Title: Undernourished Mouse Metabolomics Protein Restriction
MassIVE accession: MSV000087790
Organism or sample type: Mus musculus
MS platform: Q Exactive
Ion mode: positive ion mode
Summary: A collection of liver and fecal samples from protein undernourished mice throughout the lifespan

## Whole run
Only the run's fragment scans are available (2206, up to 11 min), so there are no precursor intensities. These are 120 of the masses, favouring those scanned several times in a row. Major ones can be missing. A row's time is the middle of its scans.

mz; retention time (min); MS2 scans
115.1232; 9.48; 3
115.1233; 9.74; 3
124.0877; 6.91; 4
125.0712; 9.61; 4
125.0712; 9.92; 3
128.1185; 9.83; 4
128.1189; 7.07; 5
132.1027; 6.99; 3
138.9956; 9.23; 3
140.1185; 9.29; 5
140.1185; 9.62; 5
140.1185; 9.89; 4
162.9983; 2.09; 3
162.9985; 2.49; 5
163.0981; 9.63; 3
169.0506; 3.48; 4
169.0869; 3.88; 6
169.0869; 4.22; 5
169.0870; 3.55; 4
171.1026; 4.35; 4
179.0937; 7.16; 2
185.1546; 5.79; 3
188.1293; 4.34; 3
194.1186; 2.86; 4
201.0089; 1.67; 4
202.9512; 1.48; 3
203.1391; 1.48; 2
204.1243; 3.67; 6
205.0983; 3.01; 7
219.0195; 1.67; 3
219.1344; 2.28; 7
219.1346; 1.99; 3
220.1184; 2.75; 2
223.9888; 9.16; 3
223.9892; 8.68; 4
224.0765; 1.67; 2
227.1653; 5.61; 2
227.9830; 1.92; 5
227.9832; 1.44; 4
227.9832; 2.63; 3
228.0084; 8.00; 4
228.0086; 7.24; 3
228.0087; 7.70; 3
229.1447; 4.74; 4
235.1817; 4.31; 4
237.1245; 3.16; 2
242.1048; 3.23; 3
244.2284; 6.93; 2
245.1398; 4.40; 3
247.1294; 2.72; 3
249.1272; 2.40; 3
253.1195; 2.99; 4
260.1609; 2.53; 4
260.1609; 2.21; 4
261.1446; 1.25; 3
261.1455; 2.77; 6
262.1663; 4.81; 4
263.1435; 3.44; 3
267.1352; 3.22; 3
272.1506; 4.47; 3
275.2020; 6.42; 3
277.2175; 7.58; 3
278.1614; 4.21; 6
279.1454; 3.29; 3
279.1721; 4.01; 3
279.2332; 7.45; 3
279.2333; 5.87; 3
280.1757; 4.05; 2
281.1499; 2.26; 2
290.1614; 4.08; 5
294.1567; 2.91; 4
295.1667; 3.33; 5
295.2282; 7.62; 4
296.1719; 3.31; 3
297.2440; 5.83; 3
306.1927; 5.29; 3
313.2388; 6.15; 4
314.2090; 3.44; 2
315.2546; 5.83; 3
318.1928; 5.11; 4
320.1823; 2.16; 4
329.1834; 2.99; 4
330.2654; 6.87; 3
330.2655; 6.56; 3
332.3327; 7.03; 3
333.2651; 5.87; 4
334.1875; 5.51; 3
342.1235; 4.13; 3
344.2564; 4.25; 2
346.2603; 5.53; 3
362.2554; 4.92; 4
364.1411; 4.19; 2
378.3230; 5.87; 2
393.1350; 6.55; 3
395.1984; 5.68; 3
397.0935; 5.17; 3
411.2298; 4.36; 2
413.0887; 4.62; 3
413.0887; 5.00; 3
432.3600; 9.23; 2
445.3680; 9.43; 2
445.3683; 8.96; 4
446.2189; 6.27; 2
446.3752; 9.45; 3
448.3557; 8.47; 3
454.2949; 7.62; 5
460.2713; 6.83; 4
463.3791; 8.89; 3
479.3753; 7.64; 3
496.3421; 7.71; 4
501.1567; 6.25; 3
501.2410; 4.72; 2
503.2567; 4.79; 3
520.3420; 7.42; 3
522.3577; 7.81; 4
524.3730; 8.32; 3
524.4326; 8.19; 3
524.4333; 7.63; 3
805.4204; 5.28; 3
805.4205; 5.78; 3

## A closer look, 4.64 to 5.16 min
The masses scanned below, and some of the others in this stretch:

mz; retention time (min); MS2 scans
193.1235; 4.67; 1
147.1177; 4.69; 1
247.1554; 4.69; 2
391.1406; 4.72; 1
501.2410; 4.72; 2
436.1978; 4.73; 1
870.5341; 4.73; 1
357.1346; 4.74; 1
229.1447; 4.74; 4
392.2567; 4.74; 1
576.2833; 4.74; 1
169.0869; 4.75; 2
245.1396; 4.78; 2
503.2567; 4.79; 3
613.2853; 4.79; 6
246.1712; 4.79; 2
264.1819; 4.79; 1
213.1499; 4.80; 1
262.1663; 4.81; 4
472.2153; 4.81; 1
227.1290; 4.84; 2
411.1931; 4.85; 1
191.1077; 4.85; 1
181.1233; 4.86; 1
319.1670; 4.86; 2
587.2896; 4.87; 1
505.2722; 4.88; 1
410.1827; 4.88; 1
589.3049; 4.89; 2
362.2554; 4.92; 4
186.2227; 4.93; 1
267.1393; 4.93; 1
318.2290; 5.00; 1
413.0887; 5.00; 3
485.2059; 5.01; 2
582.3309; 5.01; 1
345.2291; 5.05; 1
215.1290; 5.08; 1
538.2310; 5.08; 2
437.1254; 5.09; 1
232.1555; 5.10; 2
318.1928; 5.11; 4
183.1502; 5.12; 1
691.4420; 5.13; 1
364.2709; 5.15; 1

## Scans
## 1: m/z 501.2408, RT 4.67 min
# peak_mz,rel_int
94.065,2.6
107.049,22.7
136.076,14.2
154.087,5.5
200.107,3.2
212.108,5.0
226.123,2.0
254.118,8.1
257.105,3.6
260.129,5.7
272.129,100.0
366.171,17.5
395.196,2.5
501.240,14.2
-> Best ion formula, uncertain: C30H33N2O5+. (p = 0.76).
Peak formulas, by exact mass: 107.049 C7H7O+; 136.076 C8H10NO+; 154.087 C8H12NO2+; 212.108 C14H14NO+; 254.118 C16H16NO2+; 260.129 C15H18NO3+; 272.129 C16H18NO3+; 366.171 C22H24NO4+; 501.240 C30H33N2O5+ precursor

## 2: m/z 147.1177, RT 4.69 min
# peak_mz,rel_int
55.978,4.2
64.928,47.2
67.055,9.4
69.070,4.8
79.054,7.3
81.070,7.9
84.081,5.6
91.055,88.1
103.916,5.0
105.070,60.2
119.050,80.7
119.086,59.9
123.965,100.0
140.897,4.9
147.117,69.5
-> Best ion formula, uncertain: C11H15+. May be an in-source fragment.

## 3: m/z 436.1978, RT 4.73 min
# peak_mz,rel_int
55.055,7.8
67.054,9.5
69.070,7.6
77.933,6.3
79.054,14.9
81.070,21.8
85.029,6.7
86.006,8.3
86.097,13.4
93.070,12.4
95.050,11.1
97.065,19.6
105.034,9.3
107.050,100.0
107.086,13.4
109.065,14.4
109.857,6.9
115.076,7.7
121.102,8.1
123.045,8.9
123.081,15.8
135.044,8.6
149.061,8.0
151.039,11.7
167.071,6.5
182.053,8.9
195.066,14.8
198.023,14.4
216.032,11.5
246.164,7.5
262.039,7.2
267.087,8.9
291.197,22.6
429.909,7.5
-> Tentatively syringaresinol, COc1cc(C2OCC3C(c4cc(OC)c(O)c(OC)c4)OCC23)cc(OC)c1O (C22H26O8, [M+NH4]+). (p = 0.62).
Candidates for C22H26O8 [M+NH4]+, with the chance of each: syringaresinol, COc1cc(C2OCC3C(c4cc(OC)c(O)c(OC)c4)OCC23)cc(OC)c1O, p=62%; none of these, p=38%
Peak formulas, by exact mass: 55.055 C4H7+; 67.054 C5H7+; 69.070 C5H9+; 79.054 C6H7+; 81.070 C6H9+; 85.029 C4H5O2+; 93.070 C7H9+; 95.050 C6H7O+; 97.065 C6H9O+; 105.034 C7H5O+; 107.050 C7H7O+; 107.086 C8H11+; 109.065 C7H9O+; 115.076 C6H11O2+; 121.102 C9H13+; 123.045 C7H7O2+; 123.081 C8H11O+; 135.044 C8H7O2+; 149.061 C9H9O2+; 151.039 C8H7O3+; 167.071 C9H11O3+; 195.066 C10H11O4+; 267.087 C13H15O6+; 291.197 C18H27O3+

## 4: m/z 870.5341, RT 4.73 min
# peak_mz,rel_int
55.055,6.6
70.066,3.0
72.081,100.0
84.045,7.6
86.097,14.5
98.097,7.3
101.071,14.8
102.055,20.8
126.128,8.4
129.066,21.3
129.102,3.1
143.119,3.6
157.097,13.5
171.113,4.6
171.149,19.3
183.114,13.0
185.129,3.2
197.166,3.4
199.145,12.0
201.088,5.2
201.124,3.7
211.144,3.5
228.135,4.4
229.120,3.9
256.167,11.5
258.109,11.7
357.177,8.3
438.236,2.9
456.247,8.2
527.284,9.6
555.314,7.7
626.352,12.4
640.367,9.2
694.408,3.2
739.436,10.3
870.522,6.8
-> Small ions: 129.066 C5H9N2O2+, 126.128 C8H16N+, 102.055 C4H8NO2+, 101.071 C4H9N2O+, 98.097 C6H12N+, 86.097 C5H12N+, 84.045 C4H6NO+, 72.081 C4H10N+, 55.055 C4H7+.

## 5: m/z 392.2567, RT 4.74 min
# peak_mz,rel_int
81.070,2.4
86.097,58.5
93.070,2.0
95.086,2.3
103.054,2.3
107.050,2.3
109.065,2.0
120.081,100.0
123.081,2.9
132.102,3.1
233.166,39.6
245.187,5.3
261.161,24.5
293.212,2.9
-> [M+H]+ of C21H33N3O4; a weak lead is Phe-Leu-Ile, CCC(C)C(NC(=O)C(CC(C)C)NC(=O)C(N)Cc1ccccc1)C(=O)O or something close to it. (p = 0.52).
Peak formulas, by exact mass: 86.097 C5H12N+; 120.081 C8H10N+; 233.166 C14H21N2O+; 245.187 C12H25N2O3+; 261.161 C15H21N2O2+

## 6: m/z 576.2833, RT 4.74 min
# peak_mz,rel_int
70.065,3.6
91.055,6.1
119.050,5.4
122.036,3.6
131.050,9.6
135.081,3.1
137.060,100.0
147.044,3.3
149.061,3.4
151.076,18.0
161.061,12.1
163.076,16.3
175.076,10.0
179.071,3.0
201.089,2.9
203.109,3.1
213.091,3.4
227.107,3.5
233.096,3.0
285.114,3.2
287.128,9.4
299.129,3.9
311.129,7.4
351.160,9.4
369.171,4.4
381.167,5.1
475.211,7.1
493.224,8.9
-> [M+NH4]+ of C30H38O10; a weak lead is COc1cc(CC(CO)C(CO)Cc2ccc(OC(CO)C(O)c3ccc(O)c(OC)c3)c(OC)c2)ccc1O or something close to it. (p = 0.52).
Candidates for C30H38O10 [M+NH4]+, with the chance of each: COc1cc(CC(CO)C(CO)Cc2ccc(OC(CO)C(O)c3ccc(O)c(OC)c3)c(OC)c2)ccc1O, p=33%; none of these, p=67%
Peak formulas, by exact mass: 91.055 C7H7+; 119.050 C8H7O+; 131.050 C9H7O+; 137.060 C8H9O2+; 151.076 C9H11O2+; 161.061 C10H9O2+; 163.076 C10H11O2+; 175.076 C11H11O2+; 287.128 C17H19O4+; 311.129 C19H19O4+; 351.160 C22H23O4+; 369.171 C22H25O5+; 475.211 C29H31O6+; 493.224 C29H33O7+

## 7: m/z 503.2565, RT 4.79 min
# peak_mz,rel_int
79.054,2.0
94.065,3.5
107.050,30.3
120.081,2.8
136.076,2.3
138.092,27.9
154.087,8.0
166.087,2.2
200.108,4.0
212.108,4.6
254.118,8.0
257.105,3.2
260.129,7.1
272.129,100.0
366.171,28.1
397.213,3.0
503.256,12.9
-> Best ion formula, uncertain: C30H35N2O5+. (p = 0.64).
Peak formulas, by exact mass: 107.050 C7H7O+; 138.092 C8H12NO+; 154.087 C8H12NO2+; 200.108 C13H14NO+; 212.108 C14H14NO+; 254.118 C16H16NO2+; 260.129 C15H18NO3+; 272.129 C16H18NO3+; 366.171 C22H24NO4+; 503.256 C30H35N2O5+ precursor

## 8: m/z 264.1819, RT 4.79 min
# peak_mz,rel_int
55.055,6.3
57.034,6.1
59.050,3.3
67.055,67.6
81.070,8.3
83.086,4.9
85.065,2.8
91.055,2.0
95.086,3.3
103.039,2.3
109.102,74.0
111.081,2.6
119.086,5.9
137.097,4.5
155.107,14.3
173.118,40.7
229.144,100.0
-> Tentatively the lipid MG 9:1;O (C12H22O5, [M+NH4]+). (p = 0.56).
Peak formulas, by exact mass: 55.055 C4H7+; 57.034 C3H5O+; 67.055 C5H7+; 81.070 C6H9+; 83.086 C6H11+; 109.102 C8H13+; 119.086 C9H11+; 137.097 C9H13O+; 155.107 C9H15O2+; 173.118 C9H17O3+; 229.144 C12H21O4+

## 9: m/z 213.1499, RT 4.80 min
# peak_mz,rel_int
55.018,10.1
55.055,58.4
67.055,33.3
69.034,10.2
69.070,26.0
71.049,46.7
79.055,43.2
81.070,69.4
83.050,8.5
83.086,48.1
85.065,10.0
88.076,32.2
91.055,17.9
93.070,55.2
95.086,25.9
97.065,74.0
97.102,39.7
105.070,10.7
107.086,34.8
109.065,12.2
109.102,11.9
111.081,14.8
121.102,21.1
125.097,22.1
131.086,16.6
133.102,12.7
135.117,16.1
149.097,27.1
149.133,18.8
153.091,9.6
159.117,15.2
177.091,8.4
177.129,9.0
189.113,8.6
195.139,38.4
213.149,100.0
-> Neutral losses: H2O to 195.139, 2 H2O to 177.129, 3 H2O to 159.117, CH2O2 + H2O to 149.133. Small ions: 159.117 C12H15+, 149.133 C11H17+, 135.117 C10H15+, 125.097 C8H13O+, 121.102 C9H13+, 111.081 C7H11O+, 109.102 C8H13+, 107.086 C8H11+, 97.102 C7H13+, 97.065 C6H9O+, 95.086 C7H11+, 93.070 C7H9+, 83.086 C6H11+, 83.050 C5H7O+, 81.070 C6H9+, 79.055 C6H7+, 71.049 C4H7O+, 69.070 C5H9+, 69.034 C4H5O+, 67.055 C5H7+, 55.055 C4H7+, 55.018 C3H3O+.

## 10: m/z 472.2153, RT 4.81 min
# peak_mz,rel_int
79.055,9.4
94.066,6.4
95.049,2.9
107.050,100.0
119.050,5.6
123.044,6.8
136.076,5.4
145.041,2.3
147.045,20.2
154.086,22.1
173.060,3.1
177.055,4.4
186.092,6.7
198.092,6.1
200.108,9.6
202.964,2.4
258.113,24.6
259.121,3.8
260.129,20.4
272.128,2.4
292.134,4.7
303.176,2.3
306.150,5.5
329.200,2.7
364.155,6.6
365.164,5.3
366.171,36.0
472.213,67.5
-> Small ions: 136.076 C8H10NO+, 107.050 C7H7O+, 94.066 C6H8N+, 79.055 C6H7+. Candidate ion formulas, none certain: C29H30NO5+, score 0.33.

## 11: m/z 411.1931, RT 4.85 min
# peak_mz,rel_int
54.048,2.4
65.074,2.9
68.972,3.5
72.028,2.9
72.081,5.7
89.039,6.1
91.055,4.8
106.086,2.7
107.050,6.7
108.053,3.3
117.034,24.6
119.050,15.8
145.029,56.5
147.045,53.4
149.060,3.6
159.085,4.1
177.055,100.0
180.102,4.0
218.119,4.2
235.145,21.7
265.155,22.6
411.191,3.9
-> [M+H]+ of C23H26N2O5, probably COc1cc(C=CC(=O)NCCCCNC(=O)C=Cc2ccc(O)cc2)ccc1O. (p = 0.73).
Candidates for C23H26N2O5 [M+H]+, with the chance of each: COc1cc(C=CC(=O)NCCCCNC(=O)C=Cc2ccc(O)cc2)ccc1O, p=73%; Coumaroyl feruloylputrescine, COc1cc(C=CC(=O)N(CCCCN)C(=O)C=Cc2ccc(O)cc2)ccc1O, p=4%; none of these, p=23%
Peak formulas, by exact mass: 72.081 C4H10N+; 89.039 C7H5+; 91.055 C7H7+ benzyl/tropylium; 107.050 C7H7O+; 117.034 C8H5O+; 119.050 C8H7O+ from *C=Cc1ccc(O)cc1; 145.029 C9H5O2+; 147.045 C9H7O2+ coumaroyl acylium; 177.055 C10H9O3+ feruloyl acylium; 218.119 C13H16NO2+ from *CCCCNC(=O)C=Cc1ccc(O)cc1; 235.145 C13H19N2O2+ from *NCCCCNC(=O)C=Cc1ccc(O)cc1; 265.155 C14H21N2O3+; 411.191 C23H27N2O5+ precursor

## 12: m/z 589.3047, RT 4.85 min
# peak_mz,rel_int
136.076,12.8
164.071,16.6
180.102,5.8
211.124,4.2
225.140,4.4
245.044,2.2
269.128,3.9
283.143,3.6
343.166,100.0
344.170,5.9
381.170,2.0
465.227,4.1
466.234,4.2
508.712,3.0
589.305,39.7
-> Tentatively C=CC1=C(C)C(CC2=NC(=Cc3[nH]c(CC4NC(=O)C(C)=C4CC)c(C)c3CCC(=O)O)C(CCC(=O)O)=C2C)NC1=O (C33H40N4O6, [M+H]+). (p = 0.64). Class: Tetrapyrroles and derivatives.
Candidates for C33H40N4O6 [M+H]+, with the chance of each: C=CC1=C(C)C(CC2=NC(=Cc3[nH]c(CC4NC(=O)C(C)=C4CC)c(C)c3CCC(=O)O)C(CCC(=O)O)=C2C)NC1=O, p=64%; none of these, p=36%
Peak formulas, by exact mass: 136.076 C8H10NO+; 164.071 C9H10NO2+; 180.102 C10H14NO2+; 211.124 C14H15N2+; 225.140 C15H17N2+; 343.166 C19H23N2O4+; 466.234 C26H32N3O5+; 589.305 C33H41N4O6+ precursor

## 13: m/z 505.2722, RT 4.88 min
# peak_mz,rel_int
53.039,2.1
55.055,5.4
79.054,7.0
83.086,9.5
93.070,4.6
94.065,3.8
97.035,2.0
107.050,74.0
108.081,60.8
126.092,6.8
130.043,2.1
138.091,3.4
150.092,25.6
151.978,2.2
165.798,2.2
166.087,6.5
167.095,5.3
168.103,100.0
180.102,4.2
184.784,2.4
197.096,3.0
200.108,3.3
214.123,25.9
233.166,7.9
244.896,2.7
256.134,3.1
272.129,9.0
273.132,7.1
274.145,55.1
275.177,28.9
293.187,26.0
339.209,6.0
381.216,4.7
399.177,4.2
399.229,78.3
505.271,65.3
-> Best ion formula, uncertain: C30H37N2O5+. (p = 0.77).
Peak formulas, by exact mass: 55.055 C4H7+; 79.054 C6H7+; 83.086 C6H11+; 93.070 C7H9+; 107.050 C7H7O+; 108.081 C7H10N+; 126.092 C7H12NO+; 150.092 C9H12NO+; 166.087 C9H12NO2+; 168.103 C9H14NO2+; 180.102 C10H14NO2+; 214.123 C14H16NO+; 233.166 C14H21N2O+; 272.129 C16H18NO3+; 274.145 C16H20NO3+; 275.177 C16H23N2O2+; 293.187 C16H25N2O3+; 339.209 C21H27N2O2+; 399.229 C23H31N2O4+; 505.271 C30H37N2O5+ precursor

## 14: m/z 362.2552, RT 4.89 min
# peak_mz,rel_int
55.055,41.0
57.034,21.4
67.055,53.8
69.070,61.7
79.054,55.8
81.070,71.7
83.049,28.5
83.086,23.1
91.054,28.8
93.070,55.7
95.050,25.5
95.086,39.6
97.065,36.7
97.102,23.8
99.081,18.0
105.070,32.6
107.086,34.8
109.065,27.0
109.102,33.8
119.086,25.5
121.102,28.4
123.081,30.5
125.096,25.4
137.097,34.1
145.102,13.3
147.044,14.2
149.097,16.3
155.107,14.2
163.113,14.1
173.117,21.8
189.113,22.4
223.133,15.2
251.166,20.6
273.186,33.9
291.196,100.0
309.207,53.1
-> Ion C18H36NO6+, likely [M+NH4]+ of C18H32O6; structure open. (p = 0.99).
Candidates for C18H32O6 [M+NH4]+, with the chance of each: delta14-10-PhytoF, CCC(O)C=CC1OC(C(O)CCCCCCCC(=O)O)CC1O, p=12%; delta14-9-PhytoF, CCC(O)C=CC(O)C1CC(O)C(CCCCCCCC(=O)O)O1, p=6%; FA 18:2+4O, CCC(O)C1CC(O)C(C=CC(O)CCCCCCCC(=O)O)O1, p=6%; delta10-13-PhytoF, CCC1OC(C(O)C=CC(O)CCCCCCCC(=O)O)CC1O, p=5%; none of these, p=71%
Peak formulas, by exact mass: 55.055 C4H7+; 57.034 C3H5O+; 67.055 C5H7+; 69.070 C5H9+; 79.054 C6H7+; 81.070 C6H9+; 83.049 C5H7O+; 83.086 C6H11+; 91.054 C7H7+; 93.070 C7H9+; 95.050 C6H7O+; 95.086 C7H11+; 97.065 C6H9O+; 97.102 C7H13+; 99.081 C6H11O+; 105.070 C8H9+; 107.086 C8H11+; 109.065 C7H9O+; 109.102 C8H13+; 119.086 C9H11+; 121.102 C9H13+; 123.081 C8H11O+; 125.096 C8H13O+; 137.097 C9H13O+; 145.102 C11H13+; 147.044 C9H7O2+; 149.097 C10H13O+; 155.107 C9H15O2+; 163.113 C11H15O+; 173.117 C9H17O3+; 189.113 C9H17O4+; 251.166 C15H23O3+; 273.186 C18H25O2+; 291.196 C18H27O3+; 309.207 C18H29O4+

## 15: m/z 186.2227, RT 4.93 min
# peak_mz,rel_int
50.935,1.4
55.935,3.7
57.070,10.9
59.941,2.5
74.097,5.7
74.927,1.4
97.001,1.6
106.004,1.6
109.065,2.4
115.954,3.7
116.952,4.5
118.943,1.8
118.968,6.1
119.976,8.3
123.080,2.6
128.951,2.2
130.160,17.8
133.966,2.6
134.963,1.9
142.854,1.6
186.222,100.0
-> Composition C12H28N+; not identified further.

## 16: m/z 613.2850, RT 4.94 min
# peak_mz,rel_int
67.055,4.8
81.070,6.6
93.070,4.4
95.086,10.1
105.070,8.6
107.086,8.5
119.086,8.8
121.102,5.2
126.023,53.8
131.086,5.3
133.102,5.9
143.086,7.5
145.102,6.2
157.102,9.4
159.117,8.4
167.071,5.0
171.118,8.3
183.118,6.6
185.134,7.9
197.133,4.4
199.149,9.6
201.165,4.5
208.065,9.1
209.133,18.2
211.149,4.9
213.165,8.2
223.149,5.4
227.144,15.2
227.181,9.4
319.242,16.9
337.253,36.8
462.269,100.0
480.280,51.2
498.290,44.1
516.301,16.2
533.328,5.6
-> [M+NH4]+ of C26H45NO10S2; a weak lead is 3-Sulfocholyltaurine, CC(CCC(=O)NCCS(=O)(=O)O)C1CCC2C3C(O)CC4CC(OS(=O)(=O)O)CCC4(C)C3CC(O)C12C or something close to it. (p = 0.52).
Candidates for C26H45NO10S2 [M+NH4]+, with the chance of each: 3-Sulfocholyltaurine, CC(CCC(=O)NCCS(=O)(=O)O)C1CCC2C3C(O)CC4CC(OS(=O)(=O)O)CCC4(C)C3CC(O)C12C, p=26%; CC(CCC(=O)NCCS(=O)(=O)O)C1CCC2C3C(OS(=O)(=O)O)CC4CC(O)CCC4(C)C3CC(O)C12C, p=16%; none of these, p=58%
Peak formulas, by exact mass: 67.055 C5H7+; 81.070 C6H9+; 93.070 C7H9+; 95.086 C7H11+; 105.070 C8H9+; 107.086 C8H11+; 119.086 C9H11+; 121.102 C9H13+; 126.023 C2H8NO3S+; 131.086 C10H11+; 133.102 C10H13+; 143.086 C11H11+; 145.102 C11H13+; 157.102 C12H13+; 159.117 C12H15+; 167.071 C9H11O3+; 171.118 C13H15+; 183.118 C14H15+; 185.134 C14H17+; 197.133 C15H17+; 199.149 C15H19+; 201.165 C15H21+; 208.065 C7H14NO4S+; 211.149 C16H19+; 213.165 C16H21+; 227.144 C16H19O+; 227.181 C17H23+; 480.280 C22H42NO10+; 516.301 C26H46NO7S+; 533.328 C26H49N2O7S+

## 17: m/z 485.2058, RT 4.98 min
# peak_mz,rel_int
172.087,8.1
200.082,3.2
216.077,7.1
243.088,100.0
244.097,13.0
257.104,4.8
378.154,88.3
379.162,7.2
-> Small ions: 172.087 C10H10N3+. Candidate ion formulas, none certain: C24H29N4O7+, score 0.09.

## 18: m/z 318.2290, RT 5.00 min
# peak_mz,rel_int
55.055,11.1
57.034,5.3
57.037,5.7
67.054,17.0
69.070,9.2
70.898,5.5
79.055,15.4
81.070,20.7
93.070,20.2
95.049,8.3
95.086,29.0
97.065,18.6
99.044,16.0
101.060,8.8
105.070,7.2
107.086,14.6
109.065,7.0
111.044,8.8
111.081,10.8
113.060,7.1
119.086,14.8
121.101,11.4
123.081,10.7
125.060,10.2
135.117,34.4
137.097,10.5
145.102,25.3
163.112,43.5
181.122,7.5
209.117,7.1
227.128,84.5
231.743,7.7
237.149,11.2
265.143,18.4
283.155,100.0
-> Best ion formula, uncertain: C16H32NO5+. This scan alone may not settle the call. (p = 0.81).
Peak formulas, by exact mass: 55.055 C4H7+; 57.034 C3H5O+; 67.054 C5H7+; 69.070 C5H9+; 79.055 C6H7+; 81.070 C6H9+; 93.070 C7H9+; 95.049 C6H7O+; 95.086 C7H11+; 97.065 C6H9O+; 99.044 C5H7O2+; 101.060 C5H9O2+; 105.070 C8H9+; 107.086 C8H11+; 109.065 C7H9O+; 111.044 C6H7O2+; 111.081 C7H11O+; 113.060 C6H9O2+; 119.086 C9H11+; 121.101 C9H13+; 123.081 C8H11O+; 125.060 C7H9O2+; 135.117 C10H15+; 137.097 C9H13O+; 145.102 C11H13+; 163.112 C11H15O+; 237.149 C14H21O3+

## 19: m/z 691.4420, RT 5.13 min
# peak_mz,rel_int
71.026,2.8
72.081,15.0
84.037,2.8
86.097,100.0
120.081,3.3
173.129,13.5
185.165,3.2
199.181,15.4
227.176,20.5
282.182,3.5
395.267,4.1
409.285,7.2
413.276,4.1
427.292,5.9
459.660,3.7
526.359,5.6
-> Small ions: 86.097 C5H12N+, 72.081 C4H10N+. Candidate ion formulas, none certain: C34H63N2O12+, score 0.08.

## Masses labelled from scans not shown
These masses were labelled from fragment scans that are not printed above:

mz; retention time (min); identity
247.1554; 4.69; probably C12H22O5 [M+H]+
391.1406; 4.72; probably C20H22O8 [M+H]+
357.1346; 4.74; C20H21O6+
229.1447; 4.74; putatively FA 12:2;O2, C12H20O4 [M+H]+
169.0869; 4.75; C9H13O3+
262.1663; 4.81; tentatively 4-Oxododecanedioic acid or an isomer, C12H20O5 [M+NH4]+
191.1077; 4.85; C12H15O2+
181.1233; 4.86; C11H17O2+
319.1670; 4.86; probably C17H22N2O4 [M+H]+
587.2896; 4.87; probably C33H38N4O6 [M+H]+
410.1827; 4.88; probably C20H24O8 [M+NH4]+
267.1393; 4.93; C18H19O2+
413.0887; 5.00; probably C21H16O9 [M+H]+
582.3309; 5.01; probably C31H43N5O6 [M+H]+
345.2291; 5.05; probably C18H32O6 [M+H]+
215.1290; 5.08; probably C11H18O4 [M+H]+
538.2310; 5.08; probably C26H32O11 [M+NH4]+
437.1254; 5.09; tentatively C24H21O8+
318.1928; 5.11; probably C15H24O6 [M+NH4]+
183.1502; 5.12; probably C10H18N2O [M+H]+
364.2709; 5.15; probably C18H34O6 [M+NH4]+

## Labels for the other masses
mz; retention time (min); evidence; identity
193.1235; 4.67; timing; probably [M+H-2H2O]+ of the molecule that gives 229.1447 (putatively FA 12:2;O2)
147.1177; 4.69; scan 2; tentatively C11H15+
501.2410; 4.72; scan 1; tentatively C30H33N2O5+
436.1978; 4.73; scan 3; tentatively syringaresinol, C22H26O8 [M+NH4]+
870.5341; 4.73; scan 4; unassigned
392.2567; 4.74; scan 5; tentatively Phe-Leu-Ile or an isomer, C21H33N3O4 [M+H]+
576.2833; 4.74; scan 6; tentatively COc1cc(CC(CO)C(CO)Cc2ccc(OC(CO)C(O)c3ccc(O)c(OC)c3)c(OC)c2)ccc1O or an isomer, C30H38O10 [M+NH4]+
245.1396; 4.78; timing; probably [M+H]+ of the molecule that gives 262.1663 (tentatively 4-Oxododecanedioic acid or an isomer)
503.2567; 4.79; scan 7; tentatively C30H35N2O5+
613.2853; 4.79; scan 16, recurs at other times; tentatively 3-Sulfocholyltaurine or an isomer, C26H45NO10S2 [M+NH4]+ (perhaps background, or a peak's tail)
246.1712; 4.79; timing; probably [M+NH4]+ of the molecule that gives 229.1447 (putatively FA 12:2;O2)
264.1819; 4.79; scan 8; tentatively MG 9:1;O, C12H22O5 [M+NH4]+
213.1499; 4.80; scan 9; unassigned
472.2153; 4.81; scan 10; unassigned
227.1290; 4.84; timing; probably [M+H-H2O]+ of the molecule that gives 262.1663 (tentatively 4-Oxododecanedioic acid or an isomer)
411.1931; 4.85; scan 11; likely COc1cc(C=CC(=O)NCCCCNC(=O)C=Cc2ccc(O)cc2)ccc1O, C23H26N2O5 [M+H]+
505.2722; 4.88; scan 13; tentatively C30H37N2O5+
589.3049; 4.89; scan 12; tentatively C=CC1=C(C)C(CC2=NC(=Cc3[nH]c(CC4NC(=O)C(C)=C4CC)c(C)c3CCC(=O)O)C(CCC(=O)O)=C2C)NC1=O, C33H40N4O6 [M+H]+
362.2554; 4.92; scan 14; probably C18H32O6 [M+NH4]+
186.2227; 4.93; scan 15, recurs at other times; probably C12H28N+ (perhaps background, or a peak's tail)
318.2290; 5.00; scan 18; tentatively C16H32NO5+
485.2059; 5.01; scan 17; unassigned
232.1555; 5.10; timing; probably [M+NH4]+ of the molecule that gives 215.1290 (C11H18O4)
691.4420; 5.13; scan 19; unassigned

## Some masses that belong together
- At 4.74 min, 3 masses probably come from one molecule, putatively FA 12:2;O2 (C12H20O4): 229.1447 [M+H]+, 246.1712 [M+NH4]+ and 193.1235 [M+H-2H2O]+.
- At 4.81 min, 3 masses probably come from one molecule, tentatively 4-Oxododecanedioic acid or an isomer (C12H20O5): 262.1663 [M+NH4]+, 245.1396 [M+H]+ and 227.1290 [M+H-H2O]+.
- At 5.08 min, 2 masses probably come from one molecule, C11H18O4: 215.1290 [M+H]+ and 232.1555 [M+NH4]+.